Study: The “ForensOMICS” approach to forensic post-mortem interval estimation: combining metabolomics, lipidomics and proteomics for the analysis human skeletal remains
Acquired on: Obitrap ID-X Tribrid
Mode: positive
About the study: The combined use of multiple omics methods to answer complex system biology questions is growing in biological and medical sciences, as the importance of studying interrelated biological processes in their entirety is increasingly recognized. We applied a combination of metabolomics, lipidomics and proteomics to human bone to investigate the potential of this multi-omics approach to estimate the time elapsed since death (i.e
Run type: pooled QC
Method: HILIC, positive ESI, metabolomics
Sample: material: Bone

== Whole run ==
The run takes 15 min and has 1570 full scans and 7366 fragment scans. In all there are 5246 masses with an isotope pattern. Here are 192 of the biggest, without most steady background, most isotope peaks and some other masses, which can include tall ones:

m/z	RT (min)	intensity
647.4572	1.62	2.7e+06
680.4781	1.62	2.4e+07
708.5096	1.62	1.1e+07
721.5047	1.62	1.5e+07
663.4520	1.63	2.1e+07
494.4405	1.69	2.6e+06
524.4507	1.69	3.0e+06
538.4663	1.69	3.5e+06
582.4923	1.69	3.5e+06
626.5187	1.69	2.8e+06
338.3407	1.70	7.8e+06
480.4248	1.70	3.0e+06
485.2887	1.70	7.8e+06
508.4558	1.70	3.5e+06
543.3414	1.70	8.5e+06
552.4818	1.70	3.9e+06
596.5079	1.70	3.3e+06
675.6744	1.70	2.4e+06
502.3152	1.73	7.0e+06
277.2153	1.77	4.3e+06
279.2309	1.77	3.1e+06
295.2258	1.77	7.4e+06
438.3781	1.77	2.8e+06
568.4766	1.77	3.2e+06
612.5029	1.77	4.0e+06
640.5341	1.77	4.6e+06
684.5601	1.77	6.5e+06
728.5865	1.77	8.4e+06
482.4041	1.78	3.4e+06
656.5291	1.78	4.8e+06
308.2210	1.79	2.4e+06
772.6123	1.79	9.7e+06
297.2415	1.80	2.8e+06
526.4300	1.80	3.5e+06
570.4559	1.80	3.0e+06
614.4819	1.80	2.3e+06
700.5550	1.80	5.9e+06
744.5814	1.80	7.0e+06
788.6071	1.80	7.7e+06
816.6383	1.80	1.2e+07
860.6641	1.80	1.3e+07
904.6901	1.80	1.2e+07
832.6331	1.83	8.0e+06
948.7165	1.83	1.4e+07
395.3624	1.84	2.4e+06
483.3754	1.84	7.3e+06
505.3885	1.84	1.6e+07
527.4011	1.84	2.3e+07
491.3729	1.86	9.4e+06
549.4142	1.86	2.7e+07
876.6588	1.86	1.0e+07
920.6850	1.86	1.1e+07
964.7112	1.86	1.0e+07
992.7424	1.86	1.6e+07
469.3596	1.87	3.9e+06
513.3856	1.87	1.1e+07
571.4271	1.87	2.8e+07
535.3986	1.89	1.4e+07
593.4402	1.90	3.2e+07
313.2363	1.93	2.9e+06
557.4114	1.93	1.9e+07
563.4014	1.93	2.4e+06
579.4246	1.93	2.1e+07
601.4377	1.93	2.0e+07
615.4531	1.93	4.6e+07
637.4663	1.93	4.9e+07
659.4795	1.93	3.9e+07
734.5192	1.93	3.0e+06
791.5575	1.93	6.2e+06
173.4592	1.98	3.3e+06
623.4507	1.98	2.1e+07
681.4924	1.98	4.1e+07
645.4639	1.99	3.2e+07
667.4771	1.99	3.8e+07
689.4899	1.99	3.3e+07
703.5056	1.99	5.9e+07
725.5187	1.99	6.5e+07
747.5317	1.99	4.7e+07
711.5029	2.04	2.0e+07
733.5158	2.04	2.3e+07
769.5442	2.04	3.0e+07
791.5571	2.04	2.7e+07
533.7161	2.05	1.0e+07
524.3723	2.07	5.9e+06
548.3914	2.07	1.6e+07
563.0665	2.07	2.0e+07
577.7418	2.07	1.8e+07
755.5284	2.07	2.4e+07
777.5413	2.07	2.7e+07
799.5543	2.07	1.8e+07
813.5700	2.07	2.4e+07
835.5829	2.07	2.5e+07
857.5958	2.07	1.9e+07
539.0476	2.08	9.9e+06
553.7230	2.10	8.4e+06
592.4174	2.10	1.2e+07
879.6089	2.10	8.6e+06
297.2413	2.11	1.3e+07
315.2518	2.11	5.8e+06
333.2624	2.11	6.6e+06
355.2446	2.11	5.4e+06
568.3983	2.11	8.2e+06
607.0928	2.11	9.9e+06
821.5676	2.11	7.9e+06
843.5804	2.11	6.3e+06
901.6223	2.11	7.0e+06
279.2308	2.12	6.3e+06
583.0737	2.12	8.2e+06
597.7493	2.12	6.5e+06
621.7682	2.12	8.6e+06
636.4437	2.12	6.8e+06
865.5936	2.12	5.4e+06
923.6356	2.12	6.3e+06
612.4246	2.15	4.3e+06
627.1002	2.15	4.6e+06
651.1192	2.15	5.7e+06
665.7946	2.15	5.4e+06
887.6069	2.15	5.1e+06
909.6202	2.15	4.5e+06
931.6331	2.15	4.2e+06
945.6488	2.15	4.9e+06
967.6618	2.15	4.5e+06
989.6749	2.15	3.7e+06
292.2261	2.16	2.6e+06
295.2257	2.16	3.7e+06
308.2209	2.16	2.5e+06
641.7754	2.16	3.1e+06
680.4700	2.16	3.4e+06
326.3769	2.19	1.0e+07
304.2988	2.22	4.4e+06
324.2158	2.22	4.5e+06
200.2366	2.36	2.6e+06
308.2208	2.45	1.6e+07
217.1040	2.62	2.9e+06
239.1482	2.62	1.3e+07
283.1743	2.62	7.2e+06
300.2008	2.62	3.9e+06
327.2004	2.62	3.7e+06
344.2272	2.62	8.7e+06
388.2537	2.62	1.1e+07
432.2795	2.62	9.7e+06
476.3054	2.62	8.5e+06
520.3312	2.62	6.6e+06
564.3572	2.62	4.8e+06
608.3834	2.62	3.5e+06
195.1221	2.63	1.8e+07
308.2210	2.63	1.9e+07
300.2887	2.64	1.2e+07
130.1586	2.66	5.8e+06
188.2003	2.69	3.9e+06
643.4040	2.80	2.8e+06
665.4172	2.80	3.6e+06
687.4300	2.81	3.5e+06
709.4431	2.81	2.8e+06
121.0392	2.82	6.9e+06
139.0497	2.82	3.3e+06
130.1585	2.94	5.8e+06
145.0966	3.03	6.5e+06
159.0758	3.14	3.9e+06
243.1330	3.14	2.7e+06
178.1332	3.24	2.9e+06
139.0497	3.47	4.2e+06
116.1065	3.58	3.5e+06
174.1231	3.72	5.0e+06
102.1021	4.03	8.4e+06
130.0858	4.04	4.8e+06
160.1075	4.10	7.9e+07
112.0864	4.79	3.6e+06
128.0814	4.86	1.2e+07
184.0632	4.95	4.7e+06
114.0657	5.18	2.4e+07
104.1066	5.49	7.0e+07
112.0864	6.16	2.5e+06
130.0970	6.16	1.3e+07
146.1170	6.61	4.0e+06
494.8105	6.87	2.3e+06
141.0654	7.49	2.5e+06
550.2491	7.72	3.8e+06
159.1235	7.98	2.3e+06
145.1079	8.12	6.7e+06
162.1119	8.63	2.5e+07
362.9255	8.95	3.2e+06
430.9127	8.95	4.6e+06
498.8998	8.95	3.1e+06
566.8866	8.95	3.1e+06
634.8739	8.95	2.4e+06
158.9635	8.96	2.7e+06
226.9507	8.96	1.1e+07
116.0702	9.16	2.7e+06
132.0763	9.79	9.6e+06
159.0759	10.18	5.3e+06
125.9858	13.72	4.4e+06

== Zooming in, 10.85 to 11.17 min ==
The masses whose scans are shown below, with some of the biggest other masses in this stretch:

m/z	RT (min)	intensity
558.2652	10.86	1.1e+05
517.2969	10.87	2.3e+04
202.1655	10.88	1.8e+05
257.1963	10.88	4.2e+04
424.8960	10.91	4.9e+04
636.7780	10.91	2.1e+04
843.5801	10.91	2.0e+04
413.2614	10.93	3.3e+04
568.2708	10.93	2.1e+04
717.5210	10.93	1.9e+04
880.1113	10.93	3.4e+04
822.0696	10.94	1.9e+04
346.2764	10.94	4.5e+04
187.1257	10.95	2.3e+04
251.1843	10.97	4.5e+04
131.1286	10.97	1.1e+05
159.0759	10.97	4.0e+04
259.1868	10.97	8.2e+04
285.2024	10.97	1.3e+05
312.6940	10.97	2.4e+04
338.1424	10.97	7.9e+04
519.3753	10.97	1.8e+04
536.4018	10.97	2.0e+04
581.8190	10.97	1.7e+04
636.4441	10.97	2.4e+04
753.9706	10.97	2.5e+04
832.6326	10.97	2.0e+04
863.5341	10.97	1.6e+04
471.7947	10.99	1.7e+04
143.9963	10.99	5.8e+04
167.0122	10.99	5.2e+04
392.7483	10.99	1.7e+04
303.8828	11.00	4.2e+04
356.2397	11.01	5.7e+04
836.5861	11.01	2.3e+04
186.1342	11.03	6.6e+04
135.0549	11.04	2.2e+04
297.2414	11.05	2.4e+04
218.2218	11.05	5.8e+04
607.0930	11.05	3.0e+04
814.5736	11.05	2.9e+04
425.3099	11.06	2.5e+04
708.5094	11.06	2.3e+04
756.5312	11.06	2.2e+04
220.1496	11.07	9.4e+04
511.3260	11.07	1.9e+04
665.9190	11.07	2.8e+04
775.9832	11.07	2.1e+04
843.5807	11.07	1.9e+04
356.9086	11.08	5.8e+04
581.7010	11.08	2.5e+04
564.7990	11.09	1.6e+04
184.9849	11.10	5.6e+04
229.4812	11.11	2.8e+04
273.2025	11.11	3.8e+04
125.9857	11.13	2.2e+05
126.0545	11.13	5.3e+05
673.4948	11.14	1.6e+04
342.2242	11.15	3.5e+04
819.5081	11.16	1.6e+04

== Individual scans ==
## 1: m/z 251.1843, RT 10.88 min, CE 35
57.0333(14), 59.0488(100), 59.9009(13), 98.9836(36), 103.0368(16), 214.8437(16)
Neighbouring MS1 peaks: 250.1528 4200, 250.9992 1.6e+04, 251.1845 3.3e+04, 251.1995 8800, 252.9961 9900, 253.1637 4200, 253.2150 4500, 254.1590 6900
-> C12H27O5+; most likely C12H26O5 as [M+H]+. No structure assigned. (p = 0.91). Class: Organooxygen compounds.
Ranked candidates for C12H26O5 [M+H]+: Tetrapropylene glycol, CC(O)COC(C)COC(C)COC(C)CO, p=46% | 3-[3-[3-(3-hydroxypropoxy)propoxy]propoxy]propan-1-ol, OCCCOCCCOCCCOCCCO, p=10% | CC(O)COCC(C)OC(C)COCC(C)O, p=6% | CC(O)COC(C)COCC(C)OCC(C)O, p=6% | 1-[2-[2-(2-hydroxypropoxy)propoxy]propoxy]propan-2-ol, CC(O)COCC(C)OCC(C)OCC(C)O, p=6% | something else, p=26%
Peaks: 57.0333 C3H5O+ | 59.0488 C3H7O+

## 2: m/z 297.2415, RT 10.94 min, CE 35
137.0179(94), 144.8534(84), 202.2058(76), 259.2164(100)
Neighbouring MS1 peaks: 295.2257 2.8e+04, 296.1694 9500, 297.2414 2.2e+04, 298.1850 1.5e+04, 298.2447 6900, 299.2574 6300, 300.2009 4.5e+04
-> Best ion formula, uncertain: C18H33O3+. Much of the strong signal is not assigned to this ion.

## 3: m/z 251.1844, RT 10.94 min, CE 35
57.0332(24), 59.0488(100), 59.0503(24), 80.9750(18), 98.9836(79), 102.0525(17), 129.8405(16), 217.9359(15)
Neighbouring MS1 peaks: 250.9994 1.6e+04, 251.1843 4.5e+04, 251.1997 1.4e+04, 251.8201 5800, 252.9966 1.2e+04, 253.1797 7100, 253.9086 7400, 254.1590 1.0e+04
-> Best ion formula, uncertain: C12H27O5+. This scan alone may not settle the call.

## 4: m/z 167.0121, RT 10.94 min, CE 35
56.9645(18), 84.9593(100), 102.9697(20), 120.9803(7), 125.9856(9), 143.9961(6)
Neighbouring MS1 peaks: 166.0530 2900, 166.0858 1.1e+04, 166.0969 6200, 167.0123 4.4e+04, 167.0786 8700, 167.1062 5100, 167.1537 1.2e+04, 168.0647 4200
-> Probably not a sample metabolite as such: calcium adduct ion, CaC5H7N2O2+. (p = 0.89)

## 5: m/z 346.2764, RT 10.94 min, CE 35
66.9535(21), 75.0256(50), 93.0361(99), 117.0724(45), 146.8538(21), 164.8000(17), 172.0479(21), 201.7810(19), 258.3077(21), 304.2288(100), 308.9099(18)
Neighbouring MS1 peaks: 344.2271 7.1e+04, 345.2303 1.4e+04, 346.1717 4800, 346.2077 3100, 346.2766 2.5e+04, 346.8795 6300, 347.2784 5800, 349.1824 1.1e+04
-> Tentative formulas, best first: C19H40NO2S+ 0.19. Mass differences fit C3H6 to 304.2288.

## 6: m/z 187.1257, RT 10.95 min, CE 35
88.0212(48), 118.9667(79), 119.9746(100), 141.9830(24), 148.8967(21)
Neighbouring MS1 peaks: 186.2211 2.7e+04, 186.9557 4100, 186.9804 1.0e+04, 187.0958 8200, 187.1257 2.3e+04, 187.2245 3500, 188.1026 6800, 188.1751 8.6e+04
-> Ion formula C9H19N2S+; adduct and structure open. This scan alone may not settle the call. Much of the strong signal is not assigned to this ion. The spectrum may be mixed.

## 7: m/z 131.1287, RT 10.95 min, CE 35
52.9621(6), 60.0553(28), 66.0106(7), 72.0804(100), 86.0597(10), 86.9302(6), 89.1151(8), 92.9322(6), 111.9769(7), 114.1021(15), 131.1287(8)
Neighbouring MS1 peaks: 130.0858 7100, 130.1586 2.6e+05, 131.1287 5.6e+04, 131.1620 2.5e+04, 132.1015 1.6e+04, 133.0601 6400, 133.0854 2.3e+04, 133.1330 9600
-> [M+H]+ of C5H14N4: Agmatine, N=C(N)NCCCCN. (p = 0.91). Class: Organonitrogen compounds.
Ranked candidates for C5H14N4 [M+H]+: Agmatine, N=C(N)NCCCCN, p=91% | something else, p=9%
Peaks: 72.0804 C4H10N+ from *CCCCN | 114.1021 C5H12N3+ | 131.1287 precursor

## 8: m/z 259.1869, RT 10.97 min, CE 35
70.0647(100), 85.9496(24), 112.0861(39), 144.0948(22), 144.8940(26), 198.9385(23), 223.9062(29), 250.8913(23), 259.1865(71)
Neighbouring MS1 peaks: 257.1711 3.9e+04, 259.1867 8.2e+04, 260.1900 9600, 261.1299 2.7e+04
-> Ion formula C10H23N6O2+; adduct and structure open. This scan alone may not settle the call.

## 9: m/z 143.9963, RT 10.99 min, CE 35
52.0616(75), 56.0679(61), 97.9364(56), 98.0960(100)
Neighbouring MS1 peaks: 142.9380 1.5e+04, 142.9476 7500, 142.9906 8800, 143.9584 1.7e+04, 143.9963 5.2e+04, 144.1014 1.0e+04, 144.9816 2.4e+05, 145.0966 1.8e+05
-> Likely inorganic or metal-containing ion. This scan alone may not settle the call. (p = 0.78)

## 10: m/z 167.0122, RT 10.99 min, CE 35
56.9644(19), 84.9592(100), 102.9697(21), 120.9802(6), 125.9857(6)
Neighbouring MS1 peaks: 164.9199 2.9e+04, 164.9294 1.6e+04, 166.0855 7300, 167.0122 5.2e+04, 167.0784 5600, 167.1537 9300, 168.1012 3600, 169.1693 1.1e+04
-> Likely inorganic or metal-containing ion. (p = 0.80)

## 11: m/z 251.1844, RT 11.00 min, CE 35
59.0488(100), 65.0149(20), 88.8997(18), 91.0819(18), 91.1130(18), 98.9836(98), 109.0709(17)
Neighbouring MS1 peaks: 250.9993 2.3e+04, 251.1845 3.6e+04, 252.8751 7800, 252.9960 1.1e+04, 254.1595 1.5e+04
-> Best ion formula, uncertain: C12H27O5+. Much of the strong signal is not assigned to this ion.

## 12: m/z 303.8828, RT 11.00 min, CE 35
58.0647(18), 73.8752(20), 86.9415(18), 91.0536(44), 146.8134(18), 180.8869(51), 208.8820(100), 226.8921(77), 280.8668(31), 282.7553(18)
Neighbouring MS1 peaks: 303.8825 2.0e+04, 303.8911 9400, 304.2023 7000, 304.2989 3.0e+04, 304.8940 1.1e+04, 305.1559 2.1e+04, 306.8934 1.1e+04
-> Likely inorganic or metal-containing ion. (p = 0.80) The spectrum may be mixed.

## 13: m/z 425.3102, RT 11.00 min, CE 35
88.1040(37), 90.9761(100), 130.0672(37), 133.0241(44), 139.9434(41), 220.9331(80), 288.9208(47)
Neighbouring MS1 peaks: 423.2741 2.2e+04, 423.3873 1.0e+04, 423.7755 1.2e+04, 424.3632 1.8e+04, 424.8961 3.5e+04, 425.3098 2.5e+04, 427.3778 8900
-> Best ion formula, uncertain: C21H45O8+. This scan alone may not settle the call. Much of the strong signal is not assigned to this ion. The spectrum may be mixed.

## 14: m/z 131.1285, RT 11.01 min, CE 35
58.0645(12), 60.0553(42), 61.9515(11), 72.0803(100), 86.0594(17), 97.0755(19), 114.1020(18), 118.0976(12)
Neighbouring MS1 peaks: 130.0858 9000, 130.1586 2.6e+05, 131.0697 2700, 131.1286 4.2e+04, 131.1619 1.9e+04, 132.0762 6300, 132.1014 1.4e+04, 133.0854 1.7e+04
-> [M+H]+ of C5H14N4: Agmatine, N=C(N)NCCCCN. (p = 0.92). Class: Organonitrogen compounds.
Ranked candidates for C5H14N4 [M+H]+: Agmatine, N=C(N)NCCCCN, p=92% | something else, p=8%
Peaks: 58.0645 C3H8N+ | 72.0803 C4H10N+ from *CCCCN | 114.1020 C5H12N3+

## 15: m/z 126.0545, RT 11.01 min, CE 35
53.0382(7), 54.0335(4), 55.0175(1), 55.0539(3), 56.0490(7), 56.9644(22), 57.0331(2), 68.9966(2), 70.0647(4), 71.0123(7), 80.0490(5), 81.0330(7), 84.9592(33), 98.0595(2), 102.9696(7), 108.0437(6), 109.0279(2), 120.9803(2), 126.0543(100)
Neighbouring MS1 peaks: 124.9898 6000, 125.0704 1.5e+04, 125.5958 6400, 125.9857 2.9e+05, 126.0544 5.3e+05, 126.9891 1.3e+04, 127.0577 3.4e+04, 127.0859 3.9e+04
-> C6H8NO2+; most likely C6H7NO2 as [M+H]+. No structure assigned.

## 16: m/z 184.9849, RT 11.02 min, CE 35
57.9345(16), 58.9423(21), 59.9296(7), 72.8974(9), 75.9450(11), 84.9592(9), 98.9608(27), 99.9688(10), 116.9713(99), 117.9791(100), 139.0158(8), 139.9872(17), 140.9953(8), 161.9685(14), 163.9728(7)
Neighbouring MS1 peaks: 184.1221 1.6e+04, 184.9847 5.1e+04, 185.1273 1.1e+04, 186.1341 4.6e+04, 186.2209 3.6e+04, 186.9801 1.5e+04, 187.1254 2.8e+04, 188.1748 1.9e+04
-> Likely inorganic or metal-containing ion. (p = 0.80)

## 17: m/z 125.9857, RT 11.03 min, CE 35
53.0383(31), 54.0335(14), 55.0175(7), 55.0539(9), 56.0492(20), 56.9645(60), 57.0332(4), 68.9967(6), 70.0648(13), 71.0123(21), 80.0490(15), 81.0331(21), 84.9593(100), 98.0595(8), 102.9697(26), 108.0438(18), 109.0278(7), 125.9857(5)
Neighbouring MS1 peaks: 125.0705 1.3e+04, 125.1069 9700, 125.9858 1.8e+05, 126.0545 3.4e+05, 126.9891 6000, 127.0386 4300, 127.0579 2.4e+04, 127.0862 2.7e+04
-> Probably not a sample metabolite as such: calcium adduct ion, CaC3H4NO2+. (p = 0.65) The spectrum may be mixed.

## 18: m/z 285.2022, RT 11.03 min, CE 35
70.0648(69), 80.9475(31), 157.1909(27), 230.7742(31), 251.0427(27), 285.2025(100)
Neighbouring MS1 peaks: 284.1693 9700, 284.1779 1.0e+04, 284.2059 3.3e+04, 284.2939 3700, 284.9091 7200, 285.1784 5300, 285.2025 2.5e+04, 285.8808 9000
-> Ion formula C12H25N6O2+; adduct and structure open. This scan alone may not settle the call.

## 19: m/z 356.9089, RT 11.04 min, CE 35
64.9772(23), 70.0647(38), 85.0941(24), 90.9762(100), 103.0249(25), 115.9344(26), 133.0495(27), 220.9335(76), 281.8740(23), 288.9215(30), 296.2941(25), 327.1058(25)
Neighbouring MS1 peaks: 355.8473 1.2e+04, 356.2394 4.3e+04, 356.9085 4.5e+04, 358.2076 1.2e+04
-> Likely inorganic or metal-containing ion. This scan alone may not settle the call. (p = 0.78)

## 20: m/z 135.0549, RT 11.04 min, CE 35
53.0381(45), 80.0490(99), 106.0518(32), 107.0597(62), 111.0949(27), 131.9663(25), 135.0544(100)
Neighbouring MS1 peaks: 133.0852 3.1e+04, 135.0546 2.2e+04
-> Ion formula C7H7N2O+; adduct and structure open. (p = 1.00).
Peaks: 53.0381 C4H5+ | 80.0490 C5H6N+ | 106.0518 C6H6N2+• | 107.0597 C6H7N2+ | 135.0544 precursor

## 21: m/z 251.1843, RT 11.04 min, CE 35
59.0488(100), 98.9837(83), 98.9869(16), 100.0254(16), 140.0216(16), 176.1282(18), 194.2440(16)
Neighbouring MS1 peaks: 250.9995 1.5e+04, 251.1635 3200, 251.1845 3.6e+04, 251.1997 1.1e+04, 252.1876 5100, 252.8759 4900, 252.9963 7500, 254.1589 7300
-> Best ion formula, uncertain: C12H27O5+. This scan alone may not settle the call. Much of the strong signal is not assigned to this ion.

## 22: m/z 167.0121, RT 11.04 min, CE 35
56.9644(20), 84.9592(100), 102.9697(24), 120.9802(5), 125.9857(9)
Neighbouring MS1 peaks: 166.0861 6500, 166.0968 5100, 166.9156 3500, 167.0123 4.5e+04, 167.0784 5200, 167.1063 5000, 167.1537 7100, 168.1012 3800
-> Probably not a sample metabolite as such: calcium adduct ion, CaC5H7N2O2+. (p = 0.89)

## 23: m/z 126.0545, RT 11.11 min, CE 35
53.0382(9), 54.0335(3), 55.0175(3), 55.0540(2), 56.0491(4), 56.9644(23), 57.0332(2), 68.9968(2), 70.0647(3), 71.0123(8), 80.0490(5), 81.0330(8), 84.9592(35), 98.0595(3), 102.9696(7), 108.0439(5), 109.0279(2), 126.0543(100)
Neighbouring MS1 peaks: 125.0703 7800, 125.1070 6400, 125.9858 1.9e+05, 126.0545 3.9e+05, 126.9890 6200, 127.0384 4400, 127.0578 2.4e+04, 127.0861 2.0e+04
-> C6H8NO2+; most likely C6H7NO2 as [M+H]+. No structure assigned.

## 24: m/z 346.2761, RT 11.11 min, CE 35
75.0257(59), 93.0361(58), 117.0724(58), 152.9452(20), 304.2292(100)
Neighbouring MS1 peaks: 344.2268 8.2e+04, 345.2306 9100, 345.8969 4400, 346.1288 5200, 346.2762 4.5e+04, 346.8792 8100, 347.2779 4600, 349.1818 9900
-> Tentative formulas, best first: C19H40NO2S+ 0.78. Top candidate: [M+H]+ of C19H39NO2S. Under C19H40NO2S+: peaks explained: 304.2292 C16H34NO2S+, 117.0724 C6H13S+, 93.0361 C3H9OS+, 75.0257 C3H7S+. Mass differences fit C3H6 to 304.2292.

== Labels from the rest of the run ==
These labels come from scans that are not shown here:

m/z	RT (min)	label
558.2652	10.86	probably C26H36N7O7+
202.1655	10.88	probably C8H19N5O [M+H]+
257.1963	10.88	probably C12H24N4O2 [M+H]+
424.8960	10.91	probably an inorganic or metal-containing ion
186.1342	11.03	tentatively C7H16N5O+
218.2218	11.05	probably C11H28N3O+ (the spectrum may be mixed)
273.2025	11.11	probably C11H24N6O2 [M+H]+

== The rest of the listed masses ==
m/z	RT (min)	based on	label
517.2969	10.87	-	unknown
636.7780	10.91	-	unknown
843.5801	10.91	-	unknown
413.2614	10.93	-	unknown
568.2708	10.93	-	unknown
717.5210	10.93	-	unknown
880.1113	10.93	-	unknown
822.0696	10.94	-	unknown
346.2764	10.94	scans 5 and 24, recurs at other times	unknown (perhaps background, or a peak's tail)
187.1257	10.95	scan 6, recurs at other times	probably C9H19N2S+ (the spectrum may be mixed) (perhaps background, or a peak's tail)
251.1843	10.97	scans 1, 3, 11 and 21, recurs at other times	probably C12H26O5 [M+H]+ (perhaps background, or a peak's tail)
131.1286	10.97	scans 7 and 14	Agmatine, C5H14N4 [M+H]+
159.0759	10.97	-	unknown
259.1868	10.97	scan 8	probably C10H23N6O2+
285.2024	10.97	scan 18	probably C12H25N6O2+
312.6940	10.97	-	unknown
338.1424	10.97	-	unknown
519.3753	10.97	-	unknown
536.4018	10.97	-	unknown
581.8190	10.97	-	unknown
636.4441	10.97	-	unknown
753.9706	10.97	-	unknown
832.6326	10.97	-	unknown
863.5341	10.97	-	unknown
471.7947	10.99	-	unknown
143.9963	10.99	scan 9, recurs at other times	probably an inorganic or metal-containing ion (perhaps background, or a peak's tail)
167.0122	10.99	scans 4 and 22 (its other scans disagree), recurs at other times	probably a calcium adduct ion (perhaps background, or a peak's tail)
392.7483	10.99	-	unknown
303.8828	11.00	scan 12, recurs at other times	probably an inorganic or metal-containing ion (perhaps background, or a peak's tail)
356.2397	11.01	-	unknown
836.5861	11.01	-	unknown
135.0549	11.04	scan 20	C7H7N2O+
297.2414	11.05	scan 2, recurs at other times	tentatively C18H33O3+ (the spectrum may be mixed) (perhaps background, or a peak's tail)
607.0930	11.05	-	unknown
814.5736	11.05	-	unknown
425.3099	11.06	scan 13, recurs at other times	tentatively C21H45O8+ (the spectrum may be mixed) (perhaps background, or a peak's tail)
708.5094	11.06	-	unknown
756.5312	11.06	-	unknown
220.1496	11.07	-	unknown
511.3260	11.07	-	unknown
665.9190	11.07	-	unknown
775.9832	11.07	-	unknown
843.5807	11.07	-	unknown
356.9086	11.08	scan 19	probably an inorganic or metal-containing ion
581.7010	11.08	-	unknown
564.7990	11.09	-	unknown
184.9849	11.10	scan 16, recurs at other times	probably an inorganic or metal-containing ion (perhaps background, or a peak's tail)
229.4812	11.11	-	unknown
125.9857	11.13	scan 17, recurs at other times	probably a calcium adduct ion (perhaps background, or a peak's tail)
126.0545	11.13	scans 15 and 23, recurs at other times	probably C6H7NO2 [M+H]+ (perhaps background, or a peak's tail)
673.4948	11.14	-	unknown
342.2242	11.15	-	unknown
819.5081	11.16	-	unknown